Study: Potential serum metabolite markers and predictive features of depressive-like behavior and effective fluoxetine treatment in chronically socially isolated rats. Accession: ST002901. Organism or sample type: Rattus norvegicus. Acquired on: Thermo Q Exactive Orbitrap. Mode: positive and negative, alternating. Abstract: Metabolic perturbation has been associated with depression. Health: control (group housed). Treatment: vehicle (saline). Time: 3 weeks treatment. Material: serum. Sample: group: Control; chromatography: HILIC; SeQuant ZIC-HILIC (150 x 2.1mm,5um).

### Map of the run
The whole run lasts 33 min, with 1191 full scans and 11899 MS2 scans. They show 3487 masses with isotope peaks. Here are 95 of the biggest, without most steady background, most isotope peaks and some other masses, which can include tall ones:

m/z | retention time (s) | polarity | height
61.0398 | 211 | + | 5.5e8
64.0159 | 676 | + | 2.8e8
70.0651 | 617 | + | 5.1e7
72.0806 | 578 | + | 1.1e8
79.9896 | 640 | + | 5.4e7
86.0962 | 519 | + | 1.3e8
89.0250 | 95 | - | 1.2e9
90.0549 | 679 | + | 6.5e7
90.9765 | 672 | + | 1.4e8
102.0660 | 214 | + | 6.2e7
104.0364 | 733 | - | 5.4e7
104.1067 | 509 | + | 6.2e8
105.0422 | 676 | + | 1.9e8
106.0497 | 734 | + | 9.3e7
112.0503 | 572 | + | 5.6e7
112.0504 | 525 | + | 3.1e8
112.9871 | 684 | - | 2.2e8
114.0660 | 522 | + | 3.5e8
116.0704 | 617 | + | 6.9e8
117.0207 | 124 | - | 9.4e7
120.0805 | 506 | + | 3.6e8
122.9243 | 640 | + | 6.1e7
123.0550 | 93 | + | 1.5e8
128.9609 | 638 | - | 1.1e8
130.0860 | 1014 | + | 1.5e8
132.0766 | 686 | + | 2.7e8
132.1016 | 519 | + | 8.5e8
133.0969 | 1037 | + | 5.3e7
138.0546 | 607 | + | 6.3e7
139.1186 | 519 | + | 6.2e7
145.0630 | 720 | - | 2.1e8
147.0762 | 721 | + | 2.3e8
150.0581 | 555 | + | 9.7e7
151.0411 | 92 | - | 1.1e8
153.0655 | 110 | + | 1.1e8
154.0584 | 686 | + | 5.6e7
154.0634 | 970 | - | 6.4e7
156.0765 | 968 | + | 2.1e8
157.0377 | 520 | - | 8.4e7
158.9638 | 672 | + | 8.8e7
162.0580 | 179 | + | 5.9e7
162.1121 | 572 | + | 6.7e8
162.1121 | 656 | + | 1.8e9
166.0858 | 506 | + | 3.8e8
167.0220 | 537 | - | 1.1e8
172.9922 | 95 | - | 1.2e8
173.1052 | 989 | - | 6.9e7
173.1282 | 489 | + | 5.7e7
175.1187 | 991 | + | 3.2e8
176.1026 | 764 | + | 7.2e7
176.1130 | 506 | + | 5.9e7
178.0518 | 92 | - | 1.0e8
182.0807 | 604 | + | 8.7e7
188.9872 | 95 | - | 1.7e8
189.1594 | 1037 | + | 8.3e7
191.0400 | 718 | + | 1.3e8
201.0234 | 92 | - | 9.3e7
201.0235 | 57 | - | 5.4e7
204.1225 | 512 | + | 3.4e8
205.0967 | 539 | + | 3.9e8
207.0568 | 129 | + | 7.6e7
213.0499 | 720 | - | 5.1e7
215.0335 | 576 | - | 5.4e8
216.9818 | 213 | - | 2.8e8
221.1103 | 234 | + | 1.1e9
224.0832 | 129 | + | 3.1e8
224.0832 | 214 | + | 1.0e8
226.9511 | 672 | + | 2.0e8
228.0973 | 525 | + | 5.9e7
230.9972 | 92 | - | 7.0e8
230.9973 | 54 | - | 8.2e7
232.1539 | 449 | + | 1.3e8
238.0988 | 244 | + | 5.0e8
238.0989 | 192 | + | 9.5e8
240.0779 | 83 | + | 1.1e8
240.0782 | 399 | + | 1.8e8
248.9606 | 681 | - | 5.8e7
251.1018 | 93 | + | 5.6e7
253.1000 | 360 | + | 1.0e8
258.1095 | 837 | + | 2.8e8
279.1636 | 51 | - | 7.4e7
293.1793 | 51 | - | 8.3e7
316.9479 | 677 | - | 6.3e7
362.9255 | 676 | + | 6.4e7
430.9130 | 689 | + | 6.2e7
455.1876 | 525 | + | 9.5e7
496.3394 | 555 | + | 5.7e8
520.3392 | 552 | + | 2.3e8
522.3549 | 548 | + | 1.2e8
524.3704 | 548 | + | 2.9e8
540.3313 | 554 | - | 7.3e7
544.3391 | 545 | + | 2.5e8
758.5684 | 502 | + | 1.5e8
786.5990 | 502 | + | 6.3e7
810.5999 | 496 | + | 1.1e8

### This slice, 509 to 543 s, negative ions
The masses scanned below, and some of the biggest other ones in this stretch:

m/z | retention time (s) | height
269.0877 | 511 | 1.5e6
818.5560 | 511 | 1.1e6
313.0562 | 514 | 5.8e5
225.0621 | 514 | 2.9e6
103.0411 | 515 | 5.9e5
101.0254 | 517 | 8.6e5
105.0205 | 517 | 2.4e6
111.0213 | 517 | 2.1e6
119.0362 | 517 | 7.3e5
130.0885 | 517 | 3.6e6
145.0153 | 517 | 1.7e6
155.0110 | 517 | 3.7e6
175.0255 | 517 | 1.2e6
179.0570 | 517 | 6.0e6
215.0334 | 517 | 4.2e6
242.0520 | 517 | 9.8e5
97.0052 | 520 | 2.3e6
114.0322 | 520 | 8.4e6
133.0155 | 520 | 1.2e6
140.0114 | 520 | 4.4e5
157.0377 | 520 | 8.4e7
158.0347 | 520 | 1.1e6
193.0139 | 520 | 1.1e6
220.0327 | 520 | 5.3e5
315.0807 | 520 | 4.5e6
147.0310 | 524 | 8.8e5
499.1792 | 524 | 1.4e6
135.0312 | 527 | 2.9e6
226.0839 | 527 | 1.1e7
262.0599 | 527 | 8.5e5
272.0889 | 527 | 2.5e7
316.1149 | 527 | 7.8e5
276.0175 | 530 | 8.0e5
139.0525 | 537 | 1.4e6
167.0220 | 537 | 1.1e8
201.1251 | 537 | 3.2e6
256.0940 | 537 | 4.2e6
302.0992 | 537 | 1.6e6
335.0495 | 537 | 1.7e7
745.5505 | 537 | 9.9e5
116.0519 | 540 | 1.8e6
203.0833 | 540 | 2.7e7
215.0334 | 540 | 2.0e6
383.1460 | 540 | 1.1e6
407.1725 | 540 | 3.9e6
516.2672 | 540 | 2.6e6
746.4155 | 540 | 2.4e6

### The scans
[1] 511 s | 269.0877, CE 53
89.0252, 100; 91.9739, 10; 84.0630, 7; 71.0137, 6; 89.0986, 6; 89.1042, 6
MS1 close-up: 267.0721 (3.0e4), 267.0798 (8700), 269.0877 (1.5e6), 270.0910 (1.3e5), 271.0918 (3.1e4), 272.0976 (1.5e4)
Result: Ion formula probably C9H17O9-. This scan alone may not settle the call. (p = 0.70).
Fragment ions: m/z 71.0137 C3H3O2- | m/z 89.0252 C3H5O3-

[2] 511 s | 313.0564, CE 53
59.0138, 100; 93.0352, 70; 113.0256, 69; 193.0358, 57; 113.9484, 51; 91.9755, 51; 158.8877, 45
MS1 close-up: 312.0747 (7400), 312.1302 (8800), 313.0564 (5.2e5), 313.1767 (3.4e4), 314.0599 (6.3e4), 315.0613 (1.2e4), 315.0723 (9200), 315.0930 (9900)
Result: C13H13O9-; most likely C13H14O9 as [M-H]-. No structure assigned. This scan alone may not settle the call. (p = 0.92).
Fragment ions: m/z 59.0138 C2H3O2- | m/z 93.0352 C6H5O- | m/z 113.0256 C5H5O3- | m/z 193.0358 C6H9O7-
Possible structures for C13H14O9 [M-H]- (probability): O=C(OC1OC(C(=O)O)C(O)C(O)C1O)c1ccc(O)cc1 0.09 | 1-Salicylate glucuronide, O=C(O)c1ccccc1OC1OC(C(=O)O)C(O)C(O)C1O 0.04 | Salicylacyl glucuronide, O=C(OC1OC(C(=O)O)C(O)C(O)C1O)c1ccccc1O 0.03 | not listed 0.84

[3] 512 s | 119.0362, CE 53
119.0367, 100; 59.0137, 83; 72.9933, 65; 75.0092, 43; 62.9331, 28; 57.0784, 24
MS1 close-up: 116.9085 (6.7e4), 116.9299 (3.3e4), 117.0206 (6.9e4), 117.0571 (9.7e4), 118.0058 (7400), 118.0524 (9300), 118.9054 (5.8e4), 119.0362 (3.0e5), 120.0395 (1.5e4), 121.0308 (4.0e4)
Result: Ion formula probably C5H3N4-. Some main peaks are unassigned, so the spectrum may be mixed.

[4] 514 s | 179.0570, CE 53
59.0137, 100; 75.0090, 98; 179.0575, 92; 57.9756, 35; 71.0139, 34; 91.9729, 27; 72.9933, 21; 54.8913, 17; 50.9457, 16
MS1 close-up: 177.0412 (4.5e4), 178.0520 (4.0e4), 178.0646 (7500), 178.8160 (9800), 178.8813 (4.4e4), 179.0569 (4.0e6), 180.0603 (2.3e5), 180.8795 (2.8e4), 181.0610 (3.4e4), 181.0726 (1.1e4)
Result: Ion formula probably C7H7N4O2-. This scan alone may not settle the call.

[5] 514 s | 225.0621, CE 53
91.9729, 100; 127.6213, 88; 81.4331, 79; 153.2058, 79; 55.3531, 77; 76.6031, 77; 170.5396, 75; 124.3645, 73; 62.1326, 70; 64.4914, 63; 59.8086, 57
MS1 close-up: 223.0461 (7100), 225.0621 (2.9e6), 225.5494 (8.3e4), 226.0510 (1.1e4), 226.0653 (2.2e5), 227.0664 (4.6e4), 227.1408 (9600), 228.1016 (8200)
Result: Ion formula probably C8H9N4O4-. Another ion of the same compound would help confirm this. Some main peaks are unassigned, so the spectrum may be mixed.

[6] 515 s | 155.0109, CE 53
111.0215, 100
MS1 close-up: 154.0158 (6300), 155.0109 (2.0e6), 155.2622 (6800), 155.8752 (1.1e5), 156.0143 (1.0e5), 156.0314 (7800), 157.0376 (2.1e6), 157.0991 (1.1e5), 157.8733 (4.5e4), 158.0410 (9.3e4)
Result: Ion formula probably C3H8O5P-. (p = 0.77).
Fragment ions: m/z 111.0215 C2H8O3P- loss of CO2

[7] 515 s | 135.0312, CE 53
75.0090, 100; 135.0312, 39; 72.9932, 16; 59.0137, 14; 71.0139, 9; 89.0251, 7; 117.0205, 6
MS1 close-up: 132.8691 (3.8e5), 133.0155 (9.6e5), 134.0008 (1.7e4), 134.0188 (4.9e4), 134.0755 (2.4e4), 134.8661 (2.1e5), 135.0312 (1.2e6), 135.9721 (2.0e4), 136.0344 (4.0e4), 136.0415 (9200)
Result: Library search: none. No formula scored well.

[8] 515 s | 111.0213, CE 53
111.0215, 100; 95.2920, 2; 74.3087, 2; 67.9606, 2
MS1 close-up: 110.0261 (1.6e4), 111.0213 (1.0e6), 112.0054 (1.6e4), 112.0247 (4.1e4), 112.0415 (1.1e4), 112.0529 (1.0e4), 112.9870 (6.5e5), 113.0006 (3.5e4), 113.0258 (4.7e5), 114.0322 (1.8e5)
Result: Comes out with scan 6, which has this ion among its fragments, so it may be a piece broken off in the ion source. Without that clue: Ion formula probably C2H8O3P-. Possibly formed in the source.

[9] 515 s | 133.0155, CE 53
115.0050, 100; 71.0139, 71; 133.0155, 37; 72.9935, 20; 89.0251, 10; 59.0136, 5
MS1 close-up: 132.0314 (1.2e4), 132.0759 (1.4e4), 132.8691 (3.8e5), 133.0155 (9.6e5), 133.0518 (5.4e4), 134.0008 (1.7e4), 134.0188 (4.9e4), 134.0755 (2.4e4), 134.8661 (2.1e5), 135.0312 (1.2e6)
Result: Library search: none. No formula scored well. Precursor loses H2O to 115.0050.

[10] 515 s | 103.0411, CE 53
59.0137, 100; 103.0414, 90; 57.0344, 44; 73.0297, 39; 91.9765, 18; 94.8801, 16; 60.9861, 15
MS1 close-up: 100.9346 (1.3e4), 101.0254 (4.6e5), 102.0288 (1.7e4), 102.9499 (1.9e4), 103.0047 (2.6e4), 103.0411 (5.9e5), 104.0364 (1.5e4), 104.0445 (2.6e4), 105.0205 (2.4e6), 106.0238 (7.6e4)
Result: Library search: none. No formula scored well.

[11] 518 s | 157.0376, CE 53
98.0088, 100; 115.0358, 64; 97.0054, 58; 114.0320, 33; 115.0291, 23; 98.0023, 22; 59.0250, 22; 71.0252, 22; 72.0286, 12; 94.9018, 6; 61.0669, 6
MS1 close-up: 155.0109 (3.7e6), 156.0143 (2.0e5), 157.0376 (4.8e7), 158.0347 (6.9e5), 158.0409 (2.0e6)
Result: C4H5N4O3-; most likely C4H6N4O3 as [M-H]-. No structure assigned. Some main peaks are unassigned, so the spectrum may be mixed.

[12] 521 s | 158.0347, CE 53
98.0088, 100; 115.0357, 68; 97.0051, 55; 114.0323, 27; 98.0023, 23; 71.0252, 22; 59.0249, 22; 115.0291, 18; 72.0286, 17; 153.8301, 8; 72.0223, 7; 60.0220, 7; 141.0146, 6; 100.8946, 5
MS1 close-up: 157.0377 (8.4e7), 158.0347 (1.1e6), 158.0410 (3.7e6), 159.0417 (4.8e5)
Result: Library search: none. No formula scored well. The spectrum may be mixed.

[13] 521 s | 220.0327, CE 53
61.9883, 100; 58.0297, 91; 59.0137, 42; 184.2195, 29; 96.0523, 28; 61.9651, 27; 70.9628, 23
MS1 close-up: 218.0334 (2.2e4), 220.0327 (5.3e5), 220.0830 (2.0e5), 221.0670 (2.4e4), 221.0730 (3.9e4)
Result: Appears at about the same time as scan 11, and the two masses fit one molecule, C4H6N4O3, as [M-H]- there and [M+NO3]- here. From this scan alone: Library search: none. No formula scored well.

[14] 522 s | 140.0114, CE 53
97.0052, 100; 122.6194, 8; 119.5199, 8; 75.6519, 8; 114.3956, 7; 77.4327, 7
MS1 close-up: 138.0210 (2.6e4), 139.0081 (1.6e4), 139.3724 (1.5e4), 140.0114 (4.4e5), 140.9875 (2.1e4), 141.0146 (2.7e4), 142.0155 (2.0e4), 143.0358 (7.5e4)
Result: Ion formula probably C2H7NO4P-. This scan alone may not settle the call.

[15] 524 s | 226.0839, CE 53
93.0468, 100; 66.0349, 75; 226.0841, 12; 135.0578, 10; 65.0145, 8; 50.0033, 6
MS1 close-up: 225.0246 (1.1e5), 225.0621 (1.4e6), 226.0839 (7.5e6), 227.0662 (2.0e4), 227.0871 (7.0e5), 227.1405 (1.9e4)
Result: [M-H]- of C9H13N3O4, probably Deoxycytidine, N=c1ccn(C2CC(O)C(CO)O2)c(O)n1. (p = 0.89).
Fragment ions: m/z 50.0033 C3N- | m/z 65.0145 C3HN2- | m/z 66.0349 C4H4N- | m/z 93.0468 C5H5N2- | m/z 226.0841 C9H12N3O4- precursor
Possible structures for C9H13N3O4 [M-H]- (probability): Deoxycytidine, N=c1ccn(C2CC(O)C(CO)O2)c(O)n1 0.89 | not listed 0.11

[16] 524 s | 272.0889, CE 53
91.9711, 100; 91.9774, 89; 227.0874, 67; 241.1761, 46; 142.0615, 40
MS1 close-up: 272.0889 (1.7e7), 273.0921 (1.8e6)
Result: Comes out with scan 15, and the two masses fit one molecule, C9H13N3O4, as [M-H]- there and [M+HCOO]- here. So this ion is probably C10H14N3O6-.

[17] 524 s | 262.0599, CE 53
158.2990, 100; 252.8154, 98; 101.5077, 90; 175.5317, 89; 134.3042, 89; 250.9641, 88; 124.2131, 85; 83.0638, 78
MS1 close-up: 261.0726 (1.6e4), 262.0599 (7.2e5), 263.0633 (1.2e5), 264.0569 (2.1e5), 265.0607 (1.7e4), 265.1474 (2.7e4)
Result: Appears at about the same time as scan 15, and the two masses fit one molecule, C9H13N3O4, as [M-H]- there and [M+Cl]- here. That would make the ion C9H13ClN3O4-.

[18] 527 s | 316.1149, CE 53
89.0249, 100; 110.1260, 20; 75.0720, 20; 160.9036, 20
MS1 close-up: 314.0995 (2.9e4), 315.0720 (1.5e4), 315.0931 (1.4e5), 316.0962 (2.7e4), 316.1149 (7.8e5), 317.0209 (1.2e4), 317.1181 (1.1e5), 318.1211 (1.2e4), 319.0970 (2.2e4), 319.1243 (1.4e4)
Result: Ion formula probably C12H18N3O7-. Another ion of the same compound would help confirm this. (p = 0.51).
Fragment ions: m/z 89.0249 C3H5O3-

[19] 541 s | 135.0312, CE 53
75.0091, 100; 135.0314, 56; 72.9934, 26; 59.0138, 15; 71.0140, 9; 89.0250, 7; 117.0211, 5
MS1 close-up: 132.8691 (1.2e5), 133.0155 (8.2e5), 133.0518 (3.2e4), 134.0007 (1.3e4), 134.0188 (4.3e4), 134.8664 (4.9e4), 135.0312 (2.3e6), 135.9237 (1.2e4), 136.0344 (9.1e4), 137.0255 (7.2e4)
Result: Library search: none. No formula scored well.

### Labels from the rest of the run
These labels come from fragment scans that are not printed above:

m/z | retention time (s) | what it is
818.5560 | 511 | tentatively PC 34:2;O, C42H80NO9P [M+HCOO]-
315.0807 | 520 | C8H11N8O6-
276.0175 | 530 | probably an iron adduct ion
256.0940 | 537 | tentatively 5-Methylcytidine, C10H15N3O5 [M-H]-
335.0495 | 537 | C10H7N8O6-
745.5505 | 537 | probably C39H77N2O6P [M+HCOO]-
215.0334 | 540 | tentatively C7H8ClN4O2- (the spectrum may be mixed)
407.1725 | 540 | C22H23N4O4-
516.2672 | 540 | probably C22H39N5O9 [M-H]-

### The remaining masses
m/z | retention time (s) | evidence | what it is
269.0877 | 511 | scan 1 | tentatively C9H17O9-
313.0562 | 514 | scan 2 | probably C13H14O9 [M-H]-
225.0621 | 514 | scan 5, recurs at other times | tentatively C8H9N4O4- (the spectrum may be mixed) (perhaps background, or a peak's tail)
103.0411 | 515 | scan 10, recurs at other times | not assigned (perhaps background, or a peak's tail)
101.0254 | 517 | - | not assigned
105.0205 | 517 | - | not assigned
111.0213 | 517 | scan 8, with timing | C2H8O3P-, probably an in-source fragment of the molecule that gives 155.0110 (tentatively C3H8O5P-)
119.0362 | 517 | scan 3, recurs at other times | tentatively C5H3N4- (the spectrum may be mixed) (perhaps background, or a peak's tail)
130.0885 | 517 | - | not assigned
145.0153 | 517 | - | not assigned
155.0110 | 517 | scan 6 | tentatively C3H8O5P-
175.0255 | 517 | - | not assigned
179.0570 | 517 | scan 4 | tentatively C7H7N4O2-, which with 215.0334 and 242.0520 fits [M-H]- of C7H8N4O2
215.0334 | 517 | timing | probably [M+Cl]- of the molecule that gives 179.0570 (tentatively C7H8N4O2)
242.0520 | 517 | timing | probably [M+NO3]- of the molecule that gives 179.0570 (tentatively C7H8N4O2)
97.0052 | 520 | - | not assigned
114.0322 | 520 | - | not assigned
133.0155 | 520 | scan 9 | not assigned
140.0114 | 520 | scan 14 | tentatively C2H7NO4P-
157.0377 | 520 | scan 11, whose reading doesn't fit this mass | not assigned
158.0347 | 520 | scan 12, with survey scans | probably an isotope peak of 157.0377
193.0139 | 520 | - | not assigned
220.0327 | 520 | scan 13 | not assigned
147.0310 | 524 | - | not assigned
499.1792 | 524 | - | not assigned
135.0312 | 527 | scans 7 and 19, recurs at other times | not assigned (perhaps background, or a peak's tail)
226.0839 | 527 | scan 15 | likely Deoxycytidine, C9H13N3O4 [M-H]-
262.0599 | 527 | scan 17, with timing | probably [M+Cl]- of the molecule that gives 226.0839 (likely Deoxycytidine)
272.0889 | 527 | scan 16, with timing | probably [M+HCOO]- of the molecule that gives 226.0839 (likely Deoxycytidine)
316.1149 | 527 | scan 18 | tentatively C12H18N3O7-
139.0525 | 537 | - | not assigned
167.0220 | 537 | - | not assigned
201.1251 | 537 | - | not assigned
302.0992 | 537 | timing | probably [M+HCOO]- of the molecule that gives 256.0940 (tentatively 5-Methylcytidine)
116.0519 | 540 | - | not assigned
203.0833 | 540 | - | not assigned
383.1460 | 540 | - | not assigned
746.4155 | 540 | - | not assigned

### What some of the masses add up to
- At 517 s, 3 masses probably come from one molecule, C7H8N4O2: 179.0570 [M-H]-, 215.0334 [M+Cl]- and 242.0520 [M+NO3]-.
- At 527 s, 3 masses probably come from one molecule, likely Deoxycytidine (C9H13N3O4): 226.0839 [M-H]-, 272.0889 [M+HCOO]- and 262.0599 [M+Cl]-.
- At 537 s, 2 masses probably come from one molecule, tentatively 5-Methylcytidine (C10H15N3O5): 256.0940 [M-H]- and 302.0992 [M+HCOO]-.